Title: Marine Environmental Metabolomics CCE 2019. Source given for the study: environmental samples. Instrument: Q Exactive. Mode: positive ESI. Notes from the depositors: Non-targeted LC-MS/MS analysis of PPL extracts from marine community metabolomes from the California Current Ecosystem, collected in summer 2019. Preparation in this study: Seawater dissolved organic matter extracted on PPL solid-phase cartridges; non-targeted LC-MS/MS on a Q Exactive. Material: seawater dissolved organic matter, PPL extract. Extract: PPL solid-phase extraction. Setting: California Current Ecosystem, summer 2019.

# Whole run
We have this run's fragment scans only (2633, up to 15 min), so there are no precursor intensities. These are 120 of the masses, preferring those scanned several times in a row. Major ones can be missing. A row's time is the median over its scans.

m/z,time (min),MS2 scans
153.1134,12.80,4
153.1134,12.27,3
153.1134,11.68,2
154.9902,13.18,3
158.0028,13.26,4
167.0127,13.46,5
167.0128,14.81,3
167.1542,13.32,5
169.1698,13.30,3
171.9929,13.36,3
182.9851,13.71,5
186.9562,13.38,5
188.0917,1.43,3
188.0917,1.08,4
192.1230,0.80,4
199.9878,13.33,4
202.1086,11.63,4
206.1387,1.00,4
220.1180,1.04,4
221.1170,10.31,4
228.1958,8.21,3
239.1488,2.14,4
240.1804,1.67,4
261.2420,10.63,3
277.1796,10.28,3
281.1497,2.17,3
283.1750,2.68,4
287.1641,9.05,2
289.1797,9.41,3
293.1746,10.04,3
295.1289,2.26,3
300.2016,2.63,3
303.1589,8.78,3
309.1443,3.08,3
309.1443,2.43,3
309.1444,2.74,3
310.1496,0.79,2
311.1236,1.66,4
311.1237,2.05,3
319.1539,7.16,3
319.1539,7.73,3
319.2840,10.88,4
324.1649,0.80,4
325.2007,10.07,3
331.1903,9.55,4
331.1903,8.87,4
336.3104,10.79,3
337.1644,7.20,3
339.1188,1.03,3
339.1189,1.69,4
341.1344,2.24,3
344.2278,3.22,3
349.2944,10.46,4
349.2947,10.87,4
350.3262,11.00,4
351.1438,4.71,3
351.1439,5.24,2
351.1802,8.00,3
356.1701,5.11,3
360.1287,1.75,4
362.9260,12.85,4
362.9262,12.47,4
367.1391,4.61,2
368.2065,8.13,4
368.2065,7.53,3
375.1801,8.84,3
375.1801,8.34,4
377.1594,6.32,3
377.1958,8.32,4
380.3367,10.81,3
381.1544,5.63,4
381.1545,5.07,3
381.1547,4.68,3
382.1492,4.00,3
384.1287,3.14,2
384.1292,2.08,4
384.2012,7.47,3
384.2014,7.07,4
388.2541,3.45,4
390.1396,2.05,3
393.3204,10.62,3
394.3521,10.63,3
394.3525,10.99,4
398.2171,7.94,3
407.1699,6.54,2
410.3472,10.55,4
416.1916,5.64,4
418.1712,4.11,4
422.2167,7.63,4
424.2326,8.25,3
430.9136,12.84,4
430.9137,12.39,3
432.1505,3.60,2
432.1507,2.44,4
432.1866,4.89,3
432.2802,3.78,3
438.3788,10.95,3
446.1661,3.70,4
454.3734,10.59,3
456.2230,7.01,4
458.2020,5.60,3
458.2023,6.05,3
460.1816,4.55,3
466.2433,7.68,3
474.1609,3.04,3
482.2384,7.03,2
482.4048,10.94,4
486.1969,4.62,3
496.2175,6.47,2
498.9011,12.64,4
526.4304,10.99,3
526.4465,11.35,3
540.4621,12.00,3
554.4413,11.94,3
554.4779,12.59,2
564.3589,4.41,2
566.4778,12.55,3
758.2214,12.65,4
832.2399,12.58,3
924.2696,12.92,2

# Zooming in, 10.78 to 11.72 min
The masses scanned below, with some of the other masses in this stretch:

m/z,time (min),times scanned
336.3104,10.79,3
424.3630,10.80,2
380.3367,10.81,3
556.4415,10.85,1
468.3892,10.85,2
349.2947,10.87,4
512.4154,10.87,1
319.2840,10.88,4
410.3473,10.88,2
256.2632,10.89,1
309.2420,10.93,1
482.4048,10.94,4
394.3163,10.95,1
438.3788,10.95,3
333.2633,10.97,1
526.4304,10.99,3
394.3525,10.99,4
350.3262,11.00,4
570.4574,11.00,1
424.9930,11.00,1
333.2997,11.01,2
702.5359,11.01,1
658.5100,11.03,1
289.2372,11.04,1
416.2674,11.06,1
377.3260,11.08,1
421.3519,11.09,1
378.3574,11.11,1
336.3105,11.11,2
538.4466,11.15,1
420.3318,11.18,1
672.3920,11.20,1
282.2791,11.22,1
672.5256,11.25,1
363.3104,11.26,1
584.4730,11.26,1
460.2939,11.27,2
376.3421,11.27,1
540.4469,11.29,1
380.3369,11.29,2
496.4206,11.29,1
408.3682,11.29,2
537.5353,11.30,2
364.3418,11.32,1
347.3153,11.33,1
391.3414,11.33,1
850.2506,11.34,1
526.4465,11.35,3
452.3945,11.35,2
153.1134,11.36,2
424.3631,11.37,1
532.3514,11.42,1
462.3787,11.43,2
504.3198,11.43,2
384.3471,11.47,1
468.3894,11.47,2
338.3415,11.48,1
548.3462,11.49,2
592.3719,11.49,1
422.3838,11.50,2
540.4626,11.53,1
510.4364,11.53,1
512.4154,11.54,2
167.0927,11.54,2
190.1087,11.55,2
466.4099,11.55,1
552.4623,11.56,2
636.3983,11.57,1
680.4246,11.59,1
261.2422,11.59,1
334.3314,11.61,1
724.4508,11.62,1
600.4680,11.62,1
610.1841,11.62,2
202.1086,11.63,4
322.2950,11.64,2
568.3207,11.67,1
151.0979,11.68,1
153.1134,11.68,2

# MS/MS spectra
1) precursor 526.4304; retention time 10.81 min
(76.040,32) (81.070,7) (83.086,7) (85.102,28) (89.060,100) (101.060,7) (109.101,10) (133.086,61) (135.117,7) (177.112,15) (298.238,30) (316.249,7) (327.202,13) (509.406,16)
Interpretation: Ion formula C27H60NO8+; adduct and structure open. Estimated probability 0.98. Class: Organooxygen compounds.
Annotated peaks: 81.070: C6H9+; 83.086: C6H11+; 85.102: C6H13+; 101.060: C5H9O2+; 109.101: C8H13+; 135.117: C10H15+; 327.202: C14H31O8+; 509.406: C27H57O8+ (NH3 lost)

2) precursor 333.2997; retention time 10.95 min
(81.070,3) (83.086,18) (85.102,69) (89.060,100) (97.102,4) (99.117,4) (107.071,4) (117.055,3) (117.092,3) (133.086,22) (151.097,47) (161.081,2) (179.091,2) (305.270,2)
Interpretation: [M+H]+ of C19H40O4; a weak lead is 2-[2-(2-tridecoxyethoxy)ethoxy]ethanol, CCCCCCCCCCCCCOCCOCCOCCO or something close to it. Estimated probability 0.52. Class: Organooxygen compounds.
Annotated peaks: 83.086: C6H11+; 85.102: C6H13+; 97.102: C7H13+; 107.071: C4H11O3+; 151.097: C6H15O4+

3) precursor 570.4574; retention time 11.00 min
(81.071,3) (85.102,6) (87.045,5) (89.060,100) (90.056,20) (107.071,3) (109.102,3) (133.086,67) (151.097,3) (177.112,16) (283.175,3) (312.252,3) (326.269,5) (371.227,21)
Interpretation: Ion formula C29H64NO9+; adduct and structure open. Estimated probability 0.97.
Annotated peaks: 85.102: C6H13+; 87.045: C4H7O2+; 89.060: C4H9O2+; 133.086: C6H13O3+; 177.112: C8H17O4+

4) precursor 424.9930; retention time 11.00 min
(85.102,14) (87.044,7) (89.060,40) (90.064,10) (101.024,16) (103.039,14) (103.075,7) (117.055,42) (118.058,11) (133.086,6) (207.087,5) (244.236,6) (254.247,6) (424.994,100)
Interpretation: Small ions: 133.086 C6H13O3+, 117.055 C5H9O3+, 103.075 C5H11O2+, 103.039 C4H7O3+, 101.024 C4H5O3+, 89.060 C4H9O2+, 87.044 C4H7O2+, 85.102 C6H13+. Commonly read as 89.060 (polyethylene glycol unit), though other structures fit. No confident formula. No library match.

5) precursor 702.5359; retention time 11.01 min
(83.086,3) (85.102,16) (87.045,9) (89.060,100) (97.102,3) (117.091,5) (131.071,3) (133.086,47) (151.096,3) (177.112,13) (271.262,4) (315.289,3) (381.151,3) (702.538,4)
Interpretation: Ion C35H76NO12+, likely [M+NH4]+ of C35H72O12; structure open. Estimated probability 0.79.
Annotated peaks: 85.102: C6H13+; 87.045: C4H7O2+; 89.060: C4H9O2+; 117.091: C6H13O2+; 133.086: C6H13O3+; 177.112: C8H17O4+; 702.538: C35H76NO12+ precursor
Candidates for C35H72O12 [M+NH4]+, with the chance of each: 0.47 CCCCCCCCCCCCCOCCOCCOCCOCCOCCOCCOCCOCCOCCOCCOCCO; 0.04 CC(C)CCCCCCCCCCOCCOCCOCCOCCOCCOCCOCCOCCOCCOCCOCCO; 0.49 something else

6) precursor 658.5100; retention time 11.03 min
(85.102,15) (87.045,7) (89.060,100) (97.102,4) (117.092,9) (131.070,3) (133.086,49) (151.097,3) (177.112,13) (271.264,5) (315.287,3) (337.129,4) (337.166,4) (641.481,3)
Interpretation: [M+NH4]+ of C33H68O11; a weak lead is C13-Alcohol-10-ethoxylate, CCCCCCCCCCCCCOCCOCCOCCOCCOCCOCCOCCOCCOCCOCCO or something close to it. Estimated probability 0.52.
Annotated peaks: 85.102: C6H13+; 87.045: C4H7O2+; 89.060: C4H9O2+; 117.092: C6H13O2+; 133.086: C6H13O3+; 177.112: C8H17O4+; 271.264: C17H35O2+
Candidates for C33H68O11 [M+NH4]+, with the chance of each: 0.41 C13-Alcohol-10-ethoxylate, CCCCCCCCCCCCCOCCOCCOCCOCCOCCOCCOCCOCCOCCOCCO; 0.05 CC(C)CCCCCCCCCCOCCOCCOCCOCCOCCOCCOCCOCCOCCOCCO; 0.54 something else

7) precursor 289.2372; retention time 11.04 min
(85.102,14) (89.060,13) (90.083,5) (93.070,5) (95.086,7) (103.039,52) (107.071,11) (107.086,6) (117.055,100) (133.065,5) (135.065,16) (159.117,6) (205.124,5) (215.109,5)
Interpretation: Ion C16H33O4+, likely [M+H]+ of C16H32O4; structure open. Estimated probability 0.94.
Annotated peaks: 85.102: C6H13+; 93.070: C7H9+; 95.086: C7H11+; 103.039: C4H7O3+; 107.071: C4H11O3+; 107.086: C8H11+; 117.055: C5H9O3+; 135.065: C5H11O4+

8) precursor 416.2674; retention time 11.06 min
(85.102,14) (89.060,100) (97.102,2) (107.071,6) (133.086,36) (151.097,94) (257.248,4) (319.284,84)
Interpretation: [M+NH4]+ of C18H38O7S; probably 2-[2-(2-dodecoxyethoxy)ethoxy]ethyl hydrogen sulfate, CCCCCCCCCCCCOCCOCCOCCOS(=O)(=O)O or a near isomer. Estimated probability 0.70. Class: Organic sulfuric acids and derivatives.
Annotated peaks: 85.102: C6H13+; 89.060: C4H9O2+; 107.071: C4H11O3+; 133.086: C6H13O3+; 151.097: C6H15O4+; 319.284: C18H39O4+ (H3NO3S lost)

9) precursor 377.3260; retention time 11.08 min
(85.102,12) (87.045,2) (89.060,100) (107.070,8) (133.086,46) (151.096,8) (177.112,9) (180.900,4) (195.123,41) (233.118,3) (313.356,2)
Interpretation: Ion C21H45O5+, likely [M+H]+ of C21H44O5; structure open. Estimated probability 0.98. Class: Organooxygen compounds.
Annotated peaks: 85.102: C6H13+; 107.070: C4H11O3+; 151.096: C6H15O4+; 195.123: C8H19O5+
Candidates for C21H44O5 [M+H]+, with the chance of each: 0.43 2-[2-[2-(2-tridecoxyethoxy)ethoxy]ethoxy]ethanol, CCCCCCCCCCCCCOCCOCCOCCOCCO; 0.05 2-[2-[2-[2-(11-methyldodecoxy)ethoxy]ethoxy]ethoxy]ethanol, CC(C)CCCCCCCCCCOCCOCCOCCOCCO; 0.52 something else

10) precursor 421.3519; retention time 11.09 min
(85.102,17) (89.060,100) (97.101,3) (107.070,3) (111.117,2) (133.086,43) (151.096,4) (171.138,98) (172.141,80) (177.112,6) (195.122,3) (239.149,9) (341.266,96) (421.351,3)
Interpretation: Ion formula probably C23H49O6+. Estimated probability 0.70.
Annotated peaks: 85.102: C6H13+; 171.138: C10H19O2+; 239.149: C10H23O6+; 421.351: C23H49O6+ precursor
Candidates for C23H48O6 [M+H]+, with the chance of each: 0.11 2-[2-[2-[2-(2-tridecoxyethoxy)ethoxy]ethoxy]ethoxy]ethanol, CCCCCCCCCCCCCOCCOCCOCCOCCOCCO; 0.89 something else

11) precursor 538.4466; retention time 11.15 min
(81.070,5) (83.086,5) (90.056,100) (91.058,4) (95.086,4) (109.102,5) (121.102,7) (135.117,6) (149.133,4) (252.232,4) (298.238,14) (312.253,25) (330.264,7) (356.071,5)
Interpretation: Ion C32H60NO5+, likely [M+H]+ of C32H59NO5; structure open. Estimated probability 0.97. Class: Carboxylic acids and derivatives.
Annotated peaks: 81.070: C6H9+; 83.086: C6H11+; 90.056: C3H8NO2+; 109.102: C8H13+; 121.102: C9H13+; 135.117: C10H15+; 149.133: C11H17+; 312.253: C18H34NO3+

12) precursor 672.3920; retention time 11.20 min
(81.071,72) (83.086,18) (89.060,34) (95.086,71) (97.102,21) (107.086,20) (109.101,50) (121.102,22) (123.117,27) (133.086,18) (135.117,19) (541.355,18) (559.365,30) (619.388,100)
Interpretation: Small ions: 135.117 C10H15+, 133.086 C6H13O3+, 123.117 C9H15+, 121.102 C9H13+, 109.101 C8H13+, 107.086 C8H11+, 97.102 C7H13+, 95.086 C7H11+, 89.060 C4H9O2+, 83.086 C6H11+, 81.071 C6H9+. Commonly read as 133.086 (polyethylene glycol unit), 89.060 (polyethylene glycol unit), though other structures fit. No confident formula. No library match.

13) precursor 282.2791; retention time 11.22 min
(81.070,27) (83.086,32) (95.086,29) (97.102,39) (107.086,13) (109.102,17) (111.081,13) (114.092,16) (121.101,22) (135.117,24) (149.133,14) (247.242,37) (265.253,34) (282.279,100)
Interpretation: Ion formula C18H36NO+; adduct and structure open. Estimated probability 1.00. Class: Fatty Acyls. Possibly formed in the source.
Annotated peaks: 81.070: C6H9+; 83.086: C6H11+; 95.086: C7H11+; 97.102: C7H13+; 107.086: C8H11+; 109.102: C8H13+; 111.081: C7H11O+; 114.092: C6H12NO+; 121.101: C9H13+; 135.117: C10H15+; 149.133: C11H17+; 265.253: C18H33O+ (NH3 lost); 282.279: C18H36NO+ precursor

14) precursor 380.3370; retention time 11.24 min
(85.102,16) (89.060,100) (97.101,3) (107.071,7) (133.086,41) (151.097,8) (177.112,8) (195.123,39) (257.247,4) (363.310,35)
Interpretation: [M+NH4]+ of C20H42O5; probably 3,6,9,12-Tetraoxatetracosan-1-ol, CCCCCCCCCCCCOCCOCCOCCOCCO or a near isomer. Estimated probability 0.83. Class: Organooxygen compounds.
Annotated peaks: 85.102: C6H13+; 107.071: C4H11O3+; 151.097: C6H15O4+; 195.123: C8H19O5+

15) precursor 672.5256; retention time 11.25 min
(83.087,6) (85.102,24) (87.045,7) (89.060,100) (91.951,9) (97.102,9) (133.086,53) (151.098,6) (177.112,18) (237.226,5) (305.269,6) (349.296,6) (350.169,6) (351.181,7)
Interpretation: [M+NH4]+ of C34H70O11; a weak lead is CCCCCCCCCCCCCCOCCOCCOCCOCCOCCOCCOCCOCCOCCOCCO or something close to it. Estimated probability 0.56. Class: Organooxygen compounds.
Annotated peaks: 83.087: C6H11+; 85.102: C6H13+; 87.045: C4H7O2+; 89.060: C4H9O2+; 97.102: C7H13+; 133.086: C6H13O3+; 151.098: C6H15O4+; 177.112: C8H17O4+; 305.269: C17H37O4+; 349.296: C19H41O5+

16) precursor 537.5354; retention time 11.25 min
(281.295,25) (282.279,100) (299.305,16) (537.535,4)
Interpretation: [M+H]+ of C34H68N2O2; probably N-[2-(hexadecanoylamino)ethyl]hexadecanamide, CCCCCCCCCCCCCCCC(=O)NCCNC(=O)CCCCCCCCCCCCCCC or a near isomer. Estimated probability 0.73. Class: Fatty Acyls.
Annotated peaks: 281.295: C18H37N2+; 282.279: C18H36NO+; 537.535: C34H69N2O2+ precursor

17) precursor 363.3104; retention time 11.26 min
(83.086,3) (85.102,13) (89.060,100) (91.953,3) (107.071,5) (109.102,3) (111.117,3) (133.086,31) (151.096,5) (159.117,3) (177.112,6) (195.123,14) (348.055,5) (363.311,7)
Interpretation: Elutes with scan 14, and the two masses fit one molecule, C20H42O5, as [M+NH4]+ there and [M+H]+ here. [M+H]+ of C20H42O5; a weak lead is 3,6,9,12-Tetraoxatetracosan-1-ol, CCCCCCCCCCCCOCCOCCOCCOCCO or something close to it. Estimated probability 0.57. Class: Organooxygen compounds.
Annotated peaks: 85.102: C6H13+; 107.071: C4H11O3+; 151.096: C6H15O4+; 195.123: C8H19O5+; 363.311: C20H43O5+ precursor
Candidates for C20H42O5 [M+H]+, with the chance of each: 0.30 3,6,9,12-Tetraoxatetracosan-1-ol, CCCCCCCCCCCCOCCOCCOCCOCCO; 0.03 2-[2-[2-[2-(3-methylundecoxy)ethoxy]ethoxy]ethoxy]ethanol, CCCCCCCCC(C)CCOCCOCCOCCOCCO; 0.67 something else

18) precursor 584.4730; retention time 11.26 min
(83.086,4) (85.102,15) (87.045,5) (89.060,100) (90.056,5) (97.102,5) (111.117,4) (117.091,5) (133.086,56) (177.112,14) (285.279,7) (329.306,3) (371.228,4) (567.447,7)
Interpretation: Ion formula C30H66NO9+; adduct and structure open. Estimated probability 1.00.
Annotated peaks: 85.102: C6H13+; 87.045: C4H7O2+; 89.060: C4H9O2+; 97.102: C7H13+; 117.091: C6H13O2+; 133.086: C6H13O3+; 177.112: C8H17O4+; 371.228: C16H35O9+; 567.447: C30H63O9+ (NH3 lost)

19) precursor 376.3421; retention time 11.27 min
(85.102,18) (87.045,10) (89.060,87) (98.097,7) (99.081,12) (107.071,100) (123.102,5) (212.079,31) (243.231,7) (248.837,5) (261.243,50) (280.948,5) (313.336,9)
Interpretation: Ion formula probably C21H46NO4+. This ion alone may not settle the call. Estimated probability 0.83.
Annotated peaks: 85.102: C6H13+; 87.045: C4H7O2+; 98.097: C6H12N+; 99.081: C6H11O+; 107.071: C4H11O3+; 261.243: C15H33O3+

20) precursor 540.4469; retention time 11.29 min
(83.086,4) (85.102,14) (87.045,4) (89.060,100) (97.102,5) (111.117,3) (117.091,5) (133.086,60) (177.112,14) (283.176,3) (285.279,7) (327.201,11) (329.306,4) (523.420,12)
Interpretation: [M+NH4]+ of C28H58O8; a weak lead is CCCCCCCCCCCCCCOCCOCCOCCOCCOCCOCCOCCO or something close to it. Estimated probability 0.52. Class: Organooxygen compounds.
Annotated peaks: 83.086: C6H11+; 85.102: C6H13+; 97.102: C7H13+; 117.091: C6H13O2+; 285.279: C18H37O2+

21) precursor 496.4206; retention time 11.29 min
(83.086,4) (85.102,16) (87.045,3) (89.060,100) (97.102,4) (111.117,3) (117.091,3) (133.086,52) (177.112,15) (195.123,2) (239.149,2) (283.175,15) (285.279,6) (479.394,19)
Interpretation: [M+NH4]+ of C26H54O7; a weak lead is 3,6,9,12,15,18-Hexaoxadotriacontan-1-ol, CCCCCCCCCCCCCCOCCOCCOCCOCCOCCOCCO or something close to it. Estimated probability 0.59. Class: Organooxygen compounds.
Annotated peaks: 85.102: C6H13+; 97.102: C7H13+

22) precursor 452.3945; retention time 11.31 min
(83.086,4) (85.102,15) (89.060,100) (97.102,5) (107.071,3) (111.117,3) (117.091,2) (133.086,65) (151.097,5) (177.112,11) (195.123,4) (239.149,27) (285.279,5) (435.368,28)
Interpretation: [M+NH4]+ of C24H50O6; probably CCCCCCCCCCCCCCOCCOCCOCCOCCOCCO or a near isomer. Estimated probability 0.73. Class: Organooxygen compounds.
Annotated peaks: 85.102: C6H13+; 97.102: C7H13+; 151.097: C6H15O4+; 195.123: C8H19O5+; 239.149: C10H23O6+; 435.368: C24H51O6+ (NH3 lost)

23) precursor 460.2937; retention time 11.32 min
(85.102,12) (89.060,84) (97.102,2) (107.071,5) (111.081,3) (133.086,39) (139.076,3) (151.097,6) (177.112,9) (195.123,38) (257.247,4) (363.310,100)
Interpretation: Ion formula C20H46NO8S+; adduct and structure open. Estimated probability 0.99. Class: Organic sulfuric acids and derivatives.
Annotated peaks: 85.102: C6H13+; 89.060: C4H9O2+; 107.071: C4H11O3+; 133.086: C6H13O3+; 151.097: C6H15O4+; 177.112: C8H17O4+; 195.123: C8H19O5+

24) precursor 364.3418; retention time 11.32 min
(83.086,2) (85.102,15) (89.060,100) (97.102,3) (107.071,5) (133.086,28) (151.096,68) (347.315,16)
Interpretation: [M+NH4]+ of C20H42O4; a weak lead is 2-[2-(2-tetradecoxyethoxy)ethoxy]ethanol, CCCCCCCCCCCCCCOCCOCCOCCO or something close to it. Estimated probability 0.61. Class: Organooxygen compounds.
Annotated peaks: 85.102: C6H13+; 107.071: C4H11O3+; 151.096: C6H15O4+

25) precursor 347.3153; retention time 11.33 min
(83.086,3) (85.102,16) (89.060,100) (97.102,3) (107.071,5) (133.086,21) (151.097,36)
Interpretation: Comes out with scan 24, and the two masses fit one molecule, C20H42O4, as [M+NH4]+ there and [M+H]+ here. The ion is then C20H43O4+.
Annotated peaks: 85.102: C6H13+; 107.071: C4H11O3+; 151.097: C6H15O4+

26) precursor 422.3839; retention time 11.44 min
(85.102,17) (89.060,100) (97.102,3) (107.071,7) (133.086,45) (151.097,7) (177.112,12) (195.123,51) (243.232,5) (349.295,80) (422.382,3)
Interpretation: Ion C23H52NO5+, likely [M+NH4]+ of C23H48O5; structure open. Estimated probability 0.94. Class: Organooxygen compounds.
Annotated peaks: 85.102: C6H13+; 107.071: C4H11O3+; 151.097: C6H15O4+; 195.123: C8H19O5+; 422.382: C23H52NO5+ precursor
Candidates for C23H48O5 [M+NH4]+, with the chance of each: 0.52 2-[2-[2-(2-pentadecoxyethoxy)ethoxy]ethoxy]ethanol, CCCCCCCCCCCCCCCOCCOCCOCCOCCO; 0.48 something else

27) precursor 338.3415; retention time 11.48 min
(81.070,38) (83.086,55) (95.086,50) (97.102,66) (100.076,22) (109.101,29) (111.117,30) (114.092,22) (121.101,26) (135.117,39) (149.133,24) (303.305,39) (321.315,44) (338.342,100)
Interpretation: Ion formula C22H44NO+; adduct and structure open. Estimated probability 1.00. Class: Fatty Acyls.
Annotated peaks: 81.070: C6H9+; 83.086: C6H11+; 95.086: C7H11+; 97.102: C7H13+; 100.076: C5H10NO+; 109.101: C8H13+; 111.117: C8H15+; 114.092: C6H12NO+; 121.101: C9H13+; 135.117: C10H15+; 149.133: C11H17+; 321.315: C22H41O+ (NH3 lost); 338.342: C22H44NO+ precursor

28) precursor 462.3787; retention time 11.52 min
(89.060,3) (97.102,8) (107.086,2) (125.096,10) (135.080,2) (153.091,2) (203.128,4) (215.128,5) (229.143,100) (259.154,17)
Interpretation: Ion C25H52NO6+, likely [M+NH4]+ of C25H48O6; structure open. Estimated probability 0.96. Class: Fatty Acyls.
Annotated peaks: 97.102: C7H13+; 125.096: C8H13O+; 215.128: C11H19O4+; 229.143: C12H21O4+

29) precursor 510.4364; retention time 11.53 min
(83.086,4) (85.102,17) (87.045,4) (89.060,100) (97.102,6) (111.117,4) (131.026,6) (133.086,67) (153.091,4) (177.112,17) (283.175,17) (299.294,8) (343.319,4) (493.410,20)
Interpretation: Ion C27H60NO7+, likely [M+NH4]+ of C27H56O7; structure open. Estimated probability 0.98.
Annotated peaks: 83.086: C6H11+; 85.102: C6H13+; 87.045: C4H7O2+; 97.102: C7H13+; 111.117: C8H15+; 283.175: C12H27O7+; 493.410: C27H57O7+ (NH3 lost)
Candidates for C27H56O7 [M+NH4]+, with the chance of each: 0.50 CCCCCCCCCCCCCCCOCCOCCOCCOCCOCCOCCO; 0.50 something else

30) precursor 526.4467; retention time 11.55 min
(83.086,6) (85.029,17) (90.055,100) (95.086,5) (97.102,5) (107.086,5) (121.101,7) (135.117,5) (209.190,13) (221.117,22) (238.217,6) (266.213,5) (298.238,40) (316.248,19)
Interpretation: Ion C31H60NO5+, likely [M+H]+ of C31H59NO5; structure open. Estimated probability 0.96. Class: Carboxylic acids and derivatives.
Annotated peaks: 83.086: C6H11+; 85.029: C4H5O2+; 90.055: C3H8NO2+; 95.086: C7H11+; 97.102: C7H13+; 107.086: C8H11+; 121.101: C9H13+; 135.117: C10H15+; 209.190: C14H25O+; 221.117: C13H17O3+; 238.217: C15H28NO+; 266.213: C16H28NO2+; 316.248: C17H34NO4+

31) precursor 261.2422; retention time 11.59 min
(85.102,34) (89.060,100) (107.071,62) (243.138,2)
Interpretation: Ion formula C15H33O3+; adduct and structure open. Estimated probability 1.00. Class: Organooxygen compounds.
Annotated peaks: 85.102: C6H13+; 107.071: C4H11O3+

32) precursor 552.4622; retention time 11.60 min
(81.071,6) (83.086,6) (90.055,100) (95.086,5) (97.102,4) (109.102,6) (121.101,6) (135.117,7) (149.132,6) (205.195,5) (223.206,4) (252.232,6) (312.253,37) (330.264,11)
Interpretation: Ion C33H62NO5+, likely [M+H]+ of C33H61NO5; structure open. Estimated probability 0.99. Class: Carboxylic acids and derivatives.
Annotated peaks: 81.071: C6H9+; 83.086: C6H11+; 90.055: C3H8NO2+; 95.086: C7H11+; 97.102: C7H13+; 109.102: C8H13+; 121.101: C9H13+; 135.117: C10H15+; 149.132: C11H17+; 205.195: C15H25+; 252.232: C16H30NO+
Candidates for C33H61NO5 [M+H]+, with the chance of each: 0.15 COC(=O)CNC(=O)CC(CCCCCCCCCC(C)C)OC(=O)CCC=CCCCCCCCC(C)C (in silico); 0.85 something else

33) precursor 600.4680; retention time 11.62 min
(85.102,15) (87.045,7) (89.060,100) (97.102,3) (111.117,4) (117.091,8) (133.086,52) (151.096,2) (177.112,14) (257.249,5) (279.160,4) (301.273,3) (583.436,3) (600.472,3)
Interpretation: Ion formula C30H66NO10+; adduct and structure open. Estimated probability 1.00.
Annotated peaks: 85.102: C6H13+; 87.045: C4H7O2+; 89.060: C4H9O2+; 117.091: C6H13O2+; 133.086: C6H13O3+; 177.112: C8H17O4+; 257.249: C16H33O2+; 600.472: C30H66NO10+ precursor

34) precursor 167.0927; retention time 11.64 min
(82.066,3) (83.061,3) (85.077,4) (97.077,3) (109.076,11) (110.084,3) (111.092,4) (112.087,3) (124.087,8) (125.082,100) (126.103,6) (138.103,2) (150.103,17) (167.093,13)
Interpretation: Ion C7H11N4O+, likely [M+H]+ of C7H10N4O; structure open. Estimated probability 0.93. Class: Organonitrogen compounds.
Annotated peaks: 109.076: C6H9N2+ (CH2N2O lost); 124.087: C6H10N3+ (HNCO lost); 125.082: C5H9N4+ (C2H2O lost); 167.093: C7H11N4O+ precursor
Candidates for C7H10N4O [M+H]+, with the chance of each: 0.06 CC(=O)Nc1nc(C)nc(C)n1 (in silico); 0.05 CC(=O)Nc1nnc(C)c(C)n1 (in silico); 0.04 N-[6-(methylamino)pyrimidin-4-yl]acetamide, CNc1cc(NC(C)=O)ncn1; 0.85 something else

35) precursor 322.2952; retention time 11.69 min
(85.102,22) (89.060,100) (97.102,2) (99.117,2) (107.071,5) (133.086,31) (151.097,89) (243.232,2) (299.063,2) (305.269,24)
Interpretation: [M+NH4]+ of C17H36O4; a weak lead is 2-[2-(2-undecoxyethoxy)ethoxy]ethanol, CCCCCCCCCCCOCCOCCOCCO or something close to it. Estimated probability 0.69. Class: Organooxygen compounds.
Annotated peaks: 85.102: C6H13+; 107.071: C4H11O3+; 151.097: C6H15O4+; 305.269: C17H37O4+ (NH3 lost)

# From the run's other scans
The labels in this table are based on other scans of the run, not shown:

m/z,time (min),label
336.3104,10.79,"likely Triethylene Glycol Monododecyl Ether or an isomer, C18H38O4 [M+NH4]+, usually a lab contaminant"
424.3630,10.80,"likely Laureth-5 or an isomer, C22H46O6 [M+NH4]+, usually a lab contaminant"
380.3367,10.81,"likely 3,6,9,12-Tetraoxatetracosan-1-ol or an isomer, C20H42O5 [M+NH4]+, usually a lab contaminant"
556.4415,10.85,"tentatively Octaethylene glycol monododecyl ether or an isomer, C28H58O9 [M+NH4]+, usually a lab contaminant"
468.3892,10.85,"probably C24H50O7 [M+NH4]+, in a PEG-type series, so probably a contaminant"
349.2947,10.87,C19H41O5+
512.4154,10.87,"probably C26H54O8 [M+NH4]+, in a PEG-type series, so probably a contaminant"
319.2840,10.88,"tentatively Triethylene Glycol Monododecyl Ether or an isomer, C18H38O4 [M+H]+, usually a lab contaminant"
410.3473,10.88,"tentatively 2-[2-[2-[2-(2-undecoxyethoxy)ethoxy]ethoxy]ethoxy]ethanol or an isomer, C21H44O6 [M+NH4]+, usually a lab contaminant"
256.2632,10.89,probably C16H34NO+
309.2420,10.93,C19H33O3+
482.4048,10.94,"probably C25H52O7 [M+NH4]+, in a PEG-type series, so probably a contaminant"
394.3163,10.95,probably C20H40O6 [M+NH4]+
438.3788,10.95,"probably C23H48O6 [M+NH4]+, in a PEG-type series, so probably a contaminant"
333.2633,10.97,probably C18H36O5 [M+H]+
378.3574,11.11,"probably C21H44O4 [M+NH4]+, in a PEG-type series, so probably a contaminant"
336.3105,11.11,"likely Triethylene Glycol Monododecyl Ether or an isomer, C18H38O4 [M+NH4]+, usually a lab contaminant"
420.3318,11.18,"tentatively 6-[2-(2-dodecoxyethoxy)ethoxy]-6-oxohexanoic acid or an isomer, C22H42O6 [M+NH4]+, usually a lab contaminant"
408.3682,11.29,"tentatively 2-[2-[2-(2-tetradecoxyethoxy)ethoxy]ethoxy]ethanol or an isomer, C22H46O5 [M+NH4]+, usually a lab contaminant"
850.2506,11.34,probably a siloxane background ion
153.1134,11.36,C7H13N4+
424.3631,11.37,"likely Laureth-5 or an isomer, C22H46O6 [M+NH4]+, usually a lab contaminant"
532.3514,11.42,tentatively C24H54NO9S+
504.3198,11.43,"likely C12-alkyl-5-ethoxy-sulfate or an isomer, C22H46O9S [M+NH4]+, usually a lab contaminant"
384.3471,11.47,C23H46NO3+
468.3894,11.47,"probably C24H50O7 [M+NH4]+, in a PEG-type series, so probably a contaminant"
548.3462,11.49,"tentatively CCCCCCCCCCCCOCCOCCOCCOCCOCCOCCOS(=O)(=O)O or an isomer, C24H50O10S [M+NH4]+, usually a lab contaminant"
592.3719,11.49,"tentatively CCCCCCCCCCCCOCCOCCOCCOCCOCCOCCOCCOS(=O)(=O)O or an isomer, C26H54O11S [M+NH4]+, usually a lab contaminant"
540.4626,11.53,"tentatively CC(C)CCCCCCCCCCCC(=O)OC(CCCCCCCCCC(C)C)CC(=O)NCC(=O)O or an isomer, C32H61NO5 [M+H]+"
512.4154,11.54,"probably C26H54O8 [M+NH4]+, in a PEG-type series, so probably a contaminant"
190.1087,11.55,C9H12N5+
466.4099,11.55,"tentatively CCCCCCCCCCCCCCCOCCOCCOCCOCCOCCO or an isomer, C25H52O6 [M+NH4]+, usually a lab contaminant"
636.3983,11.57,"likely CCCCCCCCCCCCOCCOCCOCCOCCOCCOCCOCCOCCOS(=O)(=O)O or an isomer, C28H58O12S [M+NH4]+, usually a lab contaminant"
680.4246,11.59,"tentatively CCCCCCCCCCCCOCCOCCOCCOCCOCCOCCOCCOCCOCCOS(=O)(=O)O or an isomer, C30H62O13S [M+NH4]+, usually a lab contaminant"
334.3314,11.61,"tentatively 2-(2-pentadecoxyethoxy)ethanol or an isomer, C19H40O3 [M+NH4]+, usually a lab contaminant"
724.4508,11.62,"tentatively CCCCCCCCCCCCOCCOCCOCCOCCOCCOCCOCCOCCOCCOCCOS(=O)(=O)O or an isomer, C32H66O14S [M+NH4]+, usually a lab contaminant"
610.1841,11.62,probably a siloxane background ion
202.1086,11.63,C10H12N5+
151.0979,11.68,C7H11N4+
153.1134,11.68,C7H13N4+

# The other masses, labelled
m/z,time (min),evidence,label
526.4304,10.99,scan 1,"C27H60NO8+, in a PEG-type series, so probably a contaminant"
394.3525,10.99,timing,probably [M+NH4]+ of the molecule that gives 377.3260 (C21H44O5)
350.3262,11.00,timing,"probably [M+NH4]+ of the molecule that gives 333.2997 (tentatively 2-[2-(2-tridecoxyethoxy)ethoxy]ethanol or an isomer), usually a lab contaminant"
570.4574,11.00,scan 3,"C29H64NO9+, in a PEG-type series, so probably a contaminant"
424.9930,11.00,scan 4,not assigned
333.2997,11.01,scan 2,"tentatively 2-[2-(2-tridecoxyethoxy)ethoxy]ethanol or an isomer, C19H40O4 [M+H]+, usually a lab contaminant"
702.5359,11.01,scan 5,probably C35H72O12 [M+NH4]+
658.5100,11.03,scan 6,"tentatively C13-Alcohol-10-ethoxylate or an isomer, C33H68O11 [M+NH4]+, usually a lab contaminant"
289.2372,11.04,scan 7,probably C16H32O4 [M+H]+
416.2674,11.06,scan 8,"likely 2-[2-(2-dodecoxyethoxy)ethoxy]ethyl hydrogen sulfate or an isomer, C18H38O7S [M+NH4]+, usually a lab contaminant"
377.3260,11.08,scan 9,probably C21H44O5 [M+H]+
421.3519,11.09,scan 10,tentatively C23H49O6+
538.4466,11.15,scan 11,probably C32H59NO5 [M+H]+
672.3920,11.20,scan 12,not assigned
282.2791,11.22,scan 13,C18H36NO+
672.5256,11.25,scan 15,"tentatively CCCCCCCCCCCCCCOCCOCCOCCOCCOCCOCCOCCOCCOCCOCCO or an isomer, C34H70O11 [M+NH4]+, usually a lab contaminant"
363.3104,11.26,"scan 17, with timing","probably [M+H]+ of the molecule that gives 380.3369 (likely 3,6,9,12-Tetraoxatetracosan-1-ol or an isomer), usually a lab contaminant"
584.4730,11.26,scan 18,"C30H66NO9+, in a PEG-type series, so probably a contaminant"
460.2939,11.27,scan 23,"C20H46NO8S+, in a PEG-type series, so probably a contaminant"
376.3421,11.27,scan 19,tentatively C21H46NO4+
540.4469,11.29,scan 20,"tentatively CCCCCCCCCCCCCCOCCOCCOCCOCCOCCOCCOCCO or an isomer, C28H58O8 [M+NH4]+, usually a lab contaminant"
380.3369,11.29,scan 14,"likely 3,6,9,12-Tetraoxatetracosan-1-ol or an isomer, C20H42O5 [M+NH4]+, usually a lab contaminant"
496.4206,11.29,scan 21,"tentatively 3,6,9,12,15,18-Hexaoxadotriacontan-1-ol or an isomer, C26H54O7 [M+NH4]+, usually a lab contaminant"
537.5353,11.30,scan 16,"likely N-[2-(hexadecanoylamino)ethyl]hexadecanamide or an isomer, C34H68N2O2 [M+H]+, usually a lab contaminant"
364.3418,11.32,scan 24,"tentatively 2-[2-(2-tetradecoxyethoxy)ethoxy]ethanol or an isomer, C20H42O4 [M+NH4]+, usually a lab contaminant"
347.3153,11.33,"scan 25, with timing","probably [M+H]+ of the molecule that gives 364.3418 (tentatively 2-[2-(2-tetradecoxyethoxy)ethoxy]ethanol or an isomer), usually a lab contaminant"
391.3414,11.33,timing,"probably [M+H]+ of the molecule that gives 408.3682 (C22H46O5), usually a lab contaminant"
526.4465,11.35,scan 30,probably C31H59NO5 [M+H]+
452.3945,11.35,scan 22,"likely CCCCCCCCCCCCCCOCCOCCOCCOCCOCCO or an isomer, C24H50O6 [M+NH4]+, usually a lab contaminant"
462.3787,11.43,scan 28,probably C25H48O6 [M+NH4]+
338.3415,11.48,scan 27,C22H44NO+
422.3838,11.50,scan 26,"probably C23H48O5 [M+NH4]+, in a PEG-type series, so probably a contaminant"
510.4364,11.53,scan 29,"probably C27H56O7 [M+NH4]+, in a PEG-type series, so probably a contaminant"
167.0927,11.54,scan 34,probably C7H10N4O [M+H]+
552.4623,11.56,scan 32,probably C33H61NO5 [M+H]+
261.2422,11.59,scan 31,C15H33O3+
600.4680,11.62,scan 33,"C30H66NO10+, in a PEG-type series, so probably a contaminant"
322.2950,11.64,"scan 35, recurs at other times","tentatively 2-[2-(2-undecoxyethoxy)ethoxy]ethanol or an isomer, C17H36O4 [M+NH4]+, usually a lab contaminant (perhaps background, or a peak's tail)"
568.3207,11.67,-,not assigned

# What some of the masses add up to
- At 11.01 min, 2 masses probably come from one molecule, tentatively 2-[2-(2-tridecoxyethoxy)ethoxy]ethanol or an isomer (C19H40O4), usually a lab contaminant: 333.2997 [M+H]+ and 350.3262 [M+NH4]+.
- At 11.08 min, 2 masses probably come from one molecule, C21H44O5: 377.3260 [M+H]+ and 394.3525 [M+NH4]+.
- At 11.29 min, 2 masses probably come from one molecule, likely 3,6,9,12-Tetraoxatetracosan-1-ol or an isomer (C20H42O5), usually a lab contaminant: 380.3369 [M+NH4]+ and 363.3104 [M+H]+.
- At 11.29 min, 2 masses probably come from one molecule, tentatively 2-[2-[2-(2-tetradecoxyethoxy)ethoxy]ethoxy]ethanol or an isomer (C22H46O5), usually a lab contaminant: 408.3682 [M+NH4]+ and 391.3414 [M+H]+.
- At 11.32 min, 2 masses probably come from one molecule, tentatively 2-[2-(2-tetradecoxyethoxy)ethoxy]ethanol or an isomer (C20H42O4), usually a lab contaminant: 364.3418 [M+NH4]+ and 347.3153 [M+H]+.